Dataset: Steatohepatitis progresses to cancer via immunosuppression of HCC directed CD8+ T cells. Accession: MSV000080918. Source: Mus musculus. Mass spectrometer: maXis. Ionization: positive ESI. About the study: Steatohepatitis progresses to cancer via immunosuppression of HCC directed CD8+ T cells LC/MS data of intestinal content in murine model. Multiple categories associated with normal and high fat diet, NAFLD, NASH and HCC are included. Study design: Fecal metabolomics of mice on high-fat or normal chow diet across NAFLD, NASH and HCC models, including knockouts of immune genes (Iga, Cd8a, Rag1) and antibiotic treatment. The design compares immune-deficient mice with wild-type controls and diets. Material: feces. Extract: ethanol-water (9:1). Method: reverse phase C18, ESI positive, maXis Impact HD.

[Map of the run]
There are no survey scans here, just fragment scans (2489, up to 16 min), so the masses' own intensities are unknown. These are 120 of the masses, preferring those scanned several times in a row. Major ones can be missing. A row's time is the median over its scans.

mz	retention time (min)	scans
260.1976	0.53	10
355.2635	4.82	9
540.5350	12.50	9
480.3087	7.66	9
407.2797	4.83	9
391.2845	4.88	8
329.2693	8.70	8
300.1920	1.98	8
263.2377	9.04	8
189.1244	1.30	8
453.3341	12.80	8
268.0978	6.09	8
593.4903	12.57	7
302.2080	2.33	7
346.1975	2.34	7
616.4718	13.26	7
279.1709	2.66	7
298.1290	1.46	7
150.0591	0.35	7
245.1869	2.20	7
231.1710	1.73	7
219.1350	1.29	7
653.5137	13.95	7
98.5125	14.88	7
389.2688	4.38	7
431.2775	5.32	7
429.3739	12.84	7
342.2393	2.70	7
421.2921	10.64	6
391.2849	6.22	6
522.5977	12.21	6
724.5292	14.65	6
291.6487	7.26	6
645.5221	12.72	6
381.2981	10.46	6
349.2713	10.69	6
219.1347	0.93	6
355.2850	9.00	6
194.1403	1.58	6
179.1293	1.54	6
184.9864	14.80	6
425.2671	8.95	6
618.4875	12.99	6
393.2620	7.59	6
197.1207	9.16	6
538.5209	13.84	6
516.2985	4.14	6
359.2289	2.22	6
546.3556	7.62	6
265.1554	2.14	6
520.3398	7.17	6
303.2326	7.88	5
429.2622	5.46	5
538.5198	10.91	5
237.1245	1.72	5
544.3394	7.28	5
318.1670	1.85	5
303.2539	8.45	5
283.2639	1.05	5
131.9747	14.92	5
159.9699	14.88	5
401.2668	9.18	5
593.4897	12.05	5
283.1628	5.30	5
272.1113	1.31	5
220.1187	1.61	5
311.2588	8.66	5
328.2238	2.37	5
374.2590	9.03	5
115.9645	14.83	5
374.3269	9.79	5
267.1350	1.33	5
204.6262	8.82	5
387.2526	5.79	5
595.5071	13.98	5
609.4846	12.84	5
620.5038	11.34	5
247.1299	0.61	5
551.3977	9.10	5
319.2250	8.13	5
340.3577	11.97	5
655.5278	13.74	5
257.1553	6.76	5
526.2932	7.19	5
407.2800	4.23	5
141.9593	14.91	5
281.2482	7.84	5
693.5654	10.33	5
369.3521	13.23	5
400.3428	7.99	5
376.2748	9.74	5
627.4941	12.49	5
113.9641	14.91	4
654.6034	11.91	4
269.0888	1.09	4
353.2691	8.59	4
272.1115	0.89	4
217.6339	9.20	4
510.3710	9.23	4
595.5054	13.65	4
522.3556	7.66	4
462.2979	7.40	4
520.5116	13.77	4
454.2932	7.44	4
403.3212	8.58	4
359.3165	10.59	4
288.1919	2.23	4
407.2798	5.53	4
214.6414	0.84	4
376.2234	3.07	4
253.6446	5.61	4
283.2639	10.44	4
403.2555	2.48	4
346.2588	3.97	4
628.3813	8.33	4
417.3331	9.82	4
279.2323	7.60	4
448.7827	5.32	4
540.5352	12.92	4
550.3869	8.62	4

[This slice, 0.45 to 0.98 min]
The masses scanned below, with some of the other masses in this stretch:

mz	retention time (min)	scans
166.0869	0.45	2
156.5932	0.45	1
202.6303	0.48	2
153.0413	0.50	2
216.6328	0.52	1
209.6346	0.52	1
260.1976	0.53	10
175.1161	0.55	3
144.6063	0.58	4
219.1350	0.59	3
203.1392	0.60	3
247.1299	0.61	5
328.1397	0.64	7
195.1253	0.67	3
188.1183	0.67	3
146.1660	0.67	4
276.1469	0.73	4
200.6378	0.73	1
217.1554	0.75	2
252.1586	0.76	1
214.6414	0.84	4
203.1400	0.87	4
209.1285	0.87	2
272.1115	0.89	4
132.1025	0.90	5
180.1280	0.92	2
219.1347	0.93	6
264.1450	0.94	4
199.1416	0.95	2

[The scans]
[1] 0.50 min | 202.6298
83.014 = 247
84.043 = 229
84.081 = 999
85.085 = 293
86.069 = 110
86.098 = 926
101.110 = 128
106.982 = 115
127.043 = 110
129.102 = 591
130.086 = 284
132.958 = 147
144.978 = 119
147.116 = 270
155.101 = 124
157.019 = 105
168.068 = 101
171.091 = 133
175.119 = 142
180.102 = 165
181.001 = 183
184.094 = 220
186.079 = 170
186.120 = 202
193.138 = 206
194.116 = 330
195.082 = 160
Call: No confident formula. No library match.

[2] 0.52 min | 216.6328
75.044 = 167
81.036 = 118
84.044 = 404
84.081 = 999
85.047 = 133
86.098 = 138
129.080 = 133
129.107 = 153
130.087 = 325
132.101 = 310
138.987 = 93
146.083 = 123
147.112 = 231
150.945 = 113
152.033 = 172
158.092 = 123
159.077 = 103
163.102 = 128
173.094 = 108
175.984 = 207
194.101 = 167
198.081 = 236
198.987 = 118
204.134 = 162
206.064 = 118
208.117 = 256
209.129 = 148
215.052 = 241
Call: No confident formula. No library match.

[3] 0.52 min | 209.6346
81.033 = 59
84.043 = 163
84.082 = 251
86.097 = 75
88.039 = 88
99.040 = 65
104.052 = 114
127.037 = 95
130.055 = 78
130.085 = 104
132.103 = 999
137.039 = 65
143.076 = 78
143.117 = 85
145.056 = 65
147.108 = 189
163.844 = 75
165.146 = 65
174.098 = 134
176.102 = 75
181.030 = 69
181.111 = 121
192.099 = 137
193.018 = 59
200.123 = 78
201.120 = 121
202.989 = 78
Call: No confident formula. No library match.

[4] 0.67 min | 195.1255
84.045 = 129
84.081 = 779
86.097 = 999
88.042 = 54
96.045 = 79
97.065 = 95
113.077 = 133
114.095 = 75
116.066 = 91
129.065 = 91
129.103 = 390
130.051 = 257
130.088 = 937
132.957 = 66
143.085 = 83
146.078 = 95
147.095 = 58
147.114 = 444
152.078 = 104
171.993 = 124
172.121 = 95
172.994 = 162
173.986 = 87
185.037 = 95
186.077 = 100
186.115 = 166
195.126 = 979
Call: Small ions: 96.045 C5H6NO+, 86.097 C5H12N+, 84.081 C5H10N+, 84.045 C4H6NO+. Often a marker: 86.097 (leucine or isoleucine immonium), 84.081 (lysine or pipecolate immonium); isomers are possible. No confident formula. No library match.

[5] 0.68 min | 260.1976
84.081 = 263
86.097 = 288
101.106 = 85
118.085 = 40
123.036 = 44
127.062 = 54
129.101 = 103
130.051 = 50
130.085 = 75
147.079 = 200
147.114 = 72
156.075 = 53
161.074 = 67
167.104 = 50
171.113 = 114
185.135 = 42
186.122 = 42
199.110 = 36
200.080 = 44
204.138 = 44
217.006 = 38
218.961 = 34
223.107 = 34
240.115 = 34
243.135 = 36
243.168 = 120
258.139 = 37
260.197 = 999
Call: Ion C12H26N3O3+, likely [M+H]+ of C12H25N3O3; structure open.

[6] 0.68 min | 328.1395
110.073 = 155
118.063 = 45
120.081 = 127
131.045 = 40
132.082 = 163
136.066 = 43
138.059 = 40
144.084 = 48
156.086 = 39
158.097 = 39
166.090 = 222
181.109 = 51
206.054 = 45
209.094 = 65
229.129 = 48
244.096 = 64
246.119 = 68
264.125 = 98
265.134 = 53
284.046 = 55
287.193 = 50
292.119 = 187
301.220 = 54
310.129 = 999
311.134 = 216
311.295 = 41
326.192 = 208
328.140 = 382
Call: Tentatively O=CC(NC(Cc1ccccc1)C(=O)O)C(O)C(O)C(O)CO or a related isomer (C15H21NO7, [M+H]+).
Ranked candidates for C15H21NO7 [M+H]+:
- O=CC(NC(Cc1ccccc1)C(=O)O)C(O)C(O)C(O)CO (19%)
- not listed (81%)
Peak assignments:
- 120.081 = C8H10N+
- 132.082 = C9H10N+
- 181.109 = C7H17O5+
- 244.096 = C14H14NO3+
- 264.125 = C14H18NO4+
- 292.119 = C15H18NO5+
- 310.129 = C15H20NO6+
- 328.140 = precursor

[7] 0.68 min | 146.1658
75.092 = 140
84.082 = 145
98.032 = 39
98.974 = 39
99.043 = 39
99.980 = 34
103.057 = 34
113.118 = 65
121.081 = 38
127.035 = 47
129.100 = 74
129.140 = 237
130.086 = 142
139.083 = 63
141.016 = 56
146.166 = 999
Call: Ion C7H20N3+, likely [M+H]+ of C7H19N3; structure open.

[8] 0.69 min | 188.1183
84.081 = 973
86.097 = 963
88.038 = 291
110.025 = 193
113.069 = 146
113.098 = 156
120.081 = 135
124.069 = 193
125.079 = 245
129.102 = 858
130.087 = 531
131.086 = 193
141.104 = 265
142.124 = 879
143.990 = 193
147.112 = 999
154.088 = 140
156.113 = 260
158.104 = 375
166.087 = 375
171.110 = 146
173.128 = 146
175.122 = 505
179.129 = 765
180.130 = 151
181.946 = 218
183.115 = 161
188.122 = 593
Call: Small ions: 142.124 C8H16NO+, 141.104 C7H13N2O+, 131.086 C10H11+, 120.081 C8H10N+, 113.098 C7H13O+, 86.097 C5H12N+, 84.081 C5H10N+. Often a marker: 86.097 (leucine or isoleucine immonium), 84.081 (lysine or pipecolate immonium); isomers are possible. No confident formula. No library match.

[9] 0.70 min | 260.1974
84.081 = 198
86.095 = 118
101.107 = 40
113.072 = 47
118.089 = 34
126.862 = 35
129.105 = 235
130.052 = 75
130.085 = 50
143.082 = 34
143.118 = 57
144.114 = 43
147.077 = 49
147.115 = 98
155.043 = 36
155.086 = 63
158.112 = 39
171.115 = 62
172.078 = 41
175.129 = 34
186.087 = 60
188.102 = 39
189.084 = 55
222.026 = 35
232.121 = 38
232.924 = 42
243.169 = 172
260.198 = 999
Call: The ion is C12H26N3O3+.

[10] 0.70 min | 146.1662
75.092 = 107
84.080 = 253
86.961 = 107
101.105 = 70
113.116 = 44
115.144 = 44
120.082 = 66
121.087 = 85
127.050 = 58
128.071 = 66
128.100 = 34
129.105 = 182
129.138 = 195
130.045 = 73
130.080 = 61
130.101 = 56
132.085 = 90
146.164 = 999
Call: The ion is C7H20N3+. A better scan would help confirm this.

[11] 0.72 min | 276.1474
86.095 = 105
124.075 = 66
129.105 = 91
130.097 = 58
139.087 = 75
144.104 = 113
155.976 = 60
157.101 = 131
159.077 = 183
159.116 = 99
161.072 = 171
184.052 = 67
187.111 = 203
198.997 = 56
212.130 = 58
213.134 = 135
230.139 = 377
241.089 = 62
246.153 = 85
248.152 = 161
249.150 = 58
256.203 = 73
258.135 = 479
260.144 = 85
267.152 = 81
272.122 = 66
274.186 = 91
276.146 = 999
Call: Losses from the precursor: CO to 248.152, CH2O2 + H2O to 212.130, C5H8O4 to 144.104. Small ions: 144.104 C7H14NO2+, 130.097 C5H12N3O+, 86.095 C5H12N+. Often a marker: 86.095 (leucine or isoleucine immonium); isomers are possible. Candidate ion formulas, none certain: C13H18N5O2+ 0.48. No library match.

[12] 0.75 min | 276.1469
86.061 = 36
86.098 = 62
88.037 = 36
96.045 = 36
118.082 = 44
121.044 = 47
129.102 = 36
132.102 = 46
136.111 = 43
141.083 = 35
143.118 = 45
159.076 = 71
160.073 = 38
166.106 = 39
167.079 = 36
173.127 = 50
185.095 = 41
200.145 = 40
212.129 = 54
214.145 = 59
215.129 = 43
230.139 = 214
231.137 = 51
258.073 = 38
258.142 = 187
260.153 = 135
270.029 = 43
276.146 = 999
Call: Best ion formula, uncertain: C12H22NO6+. A better scan would help confirm this.

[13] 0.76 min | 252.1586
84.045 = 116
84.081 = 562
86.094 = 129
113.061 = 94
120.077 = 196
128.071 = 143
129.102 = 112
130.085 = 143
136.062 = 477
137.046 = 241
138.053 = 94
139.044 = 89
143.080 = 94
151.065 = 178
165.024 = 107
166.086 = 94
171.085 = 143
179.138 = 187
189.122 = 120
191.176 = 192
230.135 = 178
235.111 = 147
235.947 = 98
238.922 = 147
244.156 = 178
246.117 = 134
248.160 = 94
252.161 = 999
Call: Small ions: 113.061 C6H9O2+, 84.081 C5H10N+, 84.045 C4H6NO+. Often a marker: 84.081 (lysine or pipecolate immonium), 84.045 (glutamate or glutamine fragment); isomers are possible. No confident formula. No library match.

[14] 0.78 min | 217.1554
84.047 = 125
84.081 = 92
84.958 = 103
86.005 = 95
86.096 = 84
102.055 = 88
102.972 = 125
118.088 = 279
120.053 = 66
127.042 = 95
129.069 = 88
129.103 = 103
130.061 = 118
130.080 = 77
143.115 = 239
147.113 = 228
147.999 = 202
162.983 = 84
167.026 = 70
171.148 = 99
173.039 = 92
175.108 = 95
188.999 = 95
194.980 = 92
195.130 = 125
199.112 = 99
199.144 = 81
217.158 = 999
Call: Losses from the precursor: H2O to 199.144, C3H6 to 175.108. Small ions: 147.113 C6H15N2O2+, 102.055 C4H8NO2+, 86.096 C5H12N+, 84.081 C5H10N+. Often a marker: 86.096 (leucine or isoleucine immonium), 84.081 (lysine or pipecolate immonium); isomers are possible. No confident formula. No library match.

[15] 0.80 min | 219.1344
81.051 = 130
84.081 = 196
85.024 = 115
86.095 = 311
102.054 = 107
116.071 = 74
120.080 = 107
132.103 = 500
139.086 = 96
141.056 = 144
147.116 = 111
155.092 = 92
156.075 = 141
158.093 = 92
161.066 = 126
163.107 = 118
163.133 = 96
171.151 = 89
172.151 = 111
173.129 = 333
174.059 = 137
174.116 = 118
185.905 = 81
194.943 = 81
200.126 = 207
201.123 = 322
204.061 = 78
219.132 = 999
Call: Losses from the precursor: H2O to 201.123, CH2O2 to 173.129. Candidate ion formulas, none certain: C9H19N2O4+ 0.74. If right, neutral C9H18N2O4, [M+H]+. Assuming C9H19N2O4+: assigned ions: 201.123 C9H17N2O3+, 173.129 C8H17N2O2+, 163.133 C8H19O3+, 141.056 C7H9O3+, 139.086 C7H11N2O+, 132.103 C6H14NO2+, 120.080 C8H10N+, 116.071 C5H10NO2+, 84.081 C5H10N+. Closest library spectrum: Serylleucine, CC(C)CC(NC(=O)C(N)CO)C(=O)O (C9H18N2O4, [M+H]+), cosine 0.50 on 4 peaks; too weak to name it.

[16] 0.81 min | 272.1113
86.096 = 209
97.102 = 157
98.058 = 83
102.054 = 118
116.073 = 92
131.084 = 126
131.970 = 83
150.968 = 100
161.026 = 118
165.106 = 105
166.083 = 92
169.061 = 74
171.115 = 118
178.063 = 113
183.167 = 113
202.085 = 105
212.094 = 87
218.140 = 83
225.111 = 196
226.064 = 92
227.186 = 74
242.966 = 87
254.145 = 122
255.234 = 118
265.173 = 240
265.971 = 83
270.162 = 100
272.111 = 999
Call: Small ions: 102.054 C4H8NO2+, 86.096 C5H12N+. Often a marker: 86.096 (leucine or isoleucine immonium); isomers are possible. No confident formula. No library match.

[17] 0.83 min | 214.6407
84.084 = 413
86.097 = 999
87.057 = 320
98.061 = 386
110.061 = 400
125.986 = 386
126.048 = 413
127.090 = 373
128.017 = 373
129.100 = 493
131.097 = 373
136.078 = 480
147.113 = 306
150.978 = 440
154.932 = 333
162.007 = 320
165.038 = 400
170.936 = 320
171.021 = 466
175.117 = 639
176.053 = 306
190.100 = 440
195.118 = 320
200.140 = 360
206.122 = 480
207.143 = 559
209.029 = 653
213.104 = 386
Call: No confident formula. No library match.

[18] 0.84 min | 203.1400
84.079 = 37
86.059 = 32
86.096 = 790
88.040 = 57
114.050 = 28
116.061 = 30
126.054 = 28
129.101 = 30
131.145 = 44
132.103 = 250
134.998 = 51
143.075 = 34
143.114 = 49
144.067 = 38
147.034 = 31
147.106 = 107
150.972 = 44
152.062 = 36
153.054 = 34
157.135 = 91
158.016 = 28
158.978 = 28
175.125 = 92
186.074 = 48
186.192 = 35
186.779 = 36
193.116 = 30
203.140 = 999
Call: Ion C9H19N2O3+, likely [M+H]+ of C9H18N2O3; structure open. Likely class: Carboxylic acids and derivatives.
Ranked candidates for C9H18N2O3 [M+H]+:
- Ala-Ile, CCC(C)C(NC(=O)C(C)N)C(=O)O (14%)
- Ala-Leu, CC(C)CC(NC(=O)C(C)N)C(=O)O (12%)
- not listed (74%)
Peak assignments:
- 86.059 = C4H8NO+
- 86.096 = C5H12N+
- 88.040 = C3H6NO2+
- 132.103 = C6H14NO2+
- 144.067 = C6H10NO3+
- 157.135 = C8H17N2O+
- 203.140 = precursor

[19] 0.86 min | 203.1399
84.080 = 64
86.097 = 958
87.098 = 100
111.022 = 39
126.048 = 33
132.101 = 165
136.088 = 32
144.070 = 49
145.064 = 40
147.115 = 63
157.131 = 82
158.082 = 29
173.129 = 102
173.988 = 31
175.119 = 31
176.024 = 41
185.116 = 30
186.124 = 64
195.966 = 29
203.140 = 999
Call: Ion C9H19N2O3+, likely [M+H]+ of C9H18N2O3; structure open. Likely class: Carboxylic acids and derivatives.
Ranked candidates for C9H18N2O3 [M+H]+:
- Ala-Leu, CC(C)CC(NC(=O)C(C)N)C(=O)O (48%)
- Ala-Ile, CCC(C)C(NC(=O)C(C)N)C(=O)O (10%)
- not listed (42%)
Peak assignments:
- 84.080 = C5H10N+
- 86.097 = C5H12N+
- 132.101 = C6H14NO2+
- 173.129 = C8H17N2O2+
- 203.140 = precursor

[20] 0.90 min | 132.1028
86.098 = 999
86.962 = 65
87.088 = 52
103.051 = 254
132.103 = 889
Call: Ion C6H14NO2+, likely [M+H]+ of C6H13NO2; structure open. Likely class: Carboxylic acids and derivatives.
Ranked candidates for C6H13NO2 [M+H]+:
- Isoleucine, CCC(C)C(N)C(=O)O (24%)
- Leucine, CC(C)CC(N)C(=O)O (4%)
- not listed (72%)
Peak assignments:
- 86.098 = C5H12N+
- 132.103 = precursor

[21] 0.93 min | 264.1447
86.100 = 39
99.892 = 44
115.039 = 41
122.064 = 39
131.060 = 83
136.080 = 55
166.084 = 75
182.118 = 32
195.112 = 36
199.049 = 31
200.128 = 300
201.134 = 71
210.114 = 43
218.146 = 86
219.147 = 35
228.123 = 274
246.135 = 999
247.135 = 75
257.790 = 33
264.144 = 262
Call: Ion C11H22NO6+, likely [M+H]+ of C11H21NO6; structure open. Likely class: Carboxylic acids and derivatives.
Ranked candidates for C11H21NO6 [M+H]+:
- CC(C)CC(NCC(=O)C(O)C(O)CO)C(=O)O (19%)
- CC(C)CC(NCC1(O)OCC(O)C1O)C(=O)O (in silico) (11%)
- CCC(C)C(NCC(=O)C(O)C(O)CO)C(=O)O (4%)
- not listed (66%)
Peak assignments:
- 115.039 = C5H7O3+
- 200.128 = C10H18NO3+
- 210.114 = C11H16NO3+
- 228.123 = C11H18NO4+
- 246.135 = C11H20NO5+
- 264.144 = precursor

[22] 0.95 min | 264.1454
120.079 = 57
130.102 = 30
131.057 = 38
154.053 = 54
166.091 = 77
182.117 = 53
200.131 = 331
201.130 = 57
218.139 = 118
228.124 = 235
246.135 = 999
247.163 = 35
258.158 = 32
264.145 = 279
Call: Ion C11H22NO6+, likely [M+H]+ of C11H21NO6; structure open. Likely class: Carboxylic acids and derivatives.
Ranked candidates for C11H21NO6 [M+H]+:
- CC(C)CC(NCC(=O)C(O)C(O)CO)C(=O)O (19%)
- CC(C)CC(NCC1(O)OCC(O)C1O)C(=O)O (in silico) (11%)
- CCC(C)C(NCC(=O)C(O)C(O)CO)C(=O)O (4%)
- not listed (66%)
Peak assignments:
- 182.117 = C10H16NO2+
- 218.139 = C10H20NO4+
- 228.124 = C11H18NO4+
- 246.135 = C11H20NO5+
- 264.145 = precursor

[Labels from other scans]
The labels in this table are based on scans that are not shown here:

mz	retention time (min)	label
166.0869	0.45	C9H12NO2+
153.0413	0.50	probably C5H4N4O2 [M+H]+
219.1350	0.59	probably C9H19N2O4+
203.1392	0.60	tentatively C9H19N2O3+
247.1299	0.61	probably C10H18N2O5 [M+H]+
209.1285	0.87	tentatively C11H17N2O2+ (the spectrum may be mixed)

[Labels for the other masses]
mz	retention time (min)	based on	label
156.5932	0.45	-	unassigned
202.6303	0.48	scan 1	unassigned
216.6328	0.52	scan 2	unassigned
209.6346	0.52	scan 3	unassigned
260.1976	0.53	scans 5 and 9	probably C12H25N3O3 [M+H]+
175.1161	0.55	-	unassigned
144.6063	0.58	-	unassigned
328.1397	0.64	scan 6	tentatively O=CC(NC(Cc1ccccc1)C(=O)O)C(O)C(O)C(O)CO or an isomer, C15H21NO7 [M+H]+
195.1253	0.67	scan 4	unassigned
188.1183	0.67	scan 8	unassigned
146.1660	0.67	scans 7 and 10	probably C7H19N3 [M+H]+
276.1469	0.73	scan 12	tentatively C12H22NO6+
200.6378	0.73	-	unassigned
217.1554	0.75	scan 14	unassigned
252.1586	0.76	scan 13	unassigned
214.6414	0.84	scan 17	unassigned
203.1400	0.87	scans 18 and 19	probably C9H18N2O3 [M+H]+
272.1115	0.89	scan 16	unassigned
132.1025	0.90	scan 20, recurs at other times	probably C6H13NO2 [M+H]+ (perhaps background, or a peak's tail)
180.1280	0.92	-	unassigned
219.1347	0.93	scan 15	unassigned
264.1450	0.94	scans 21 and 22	probably C11H21NO6 [M+H]+
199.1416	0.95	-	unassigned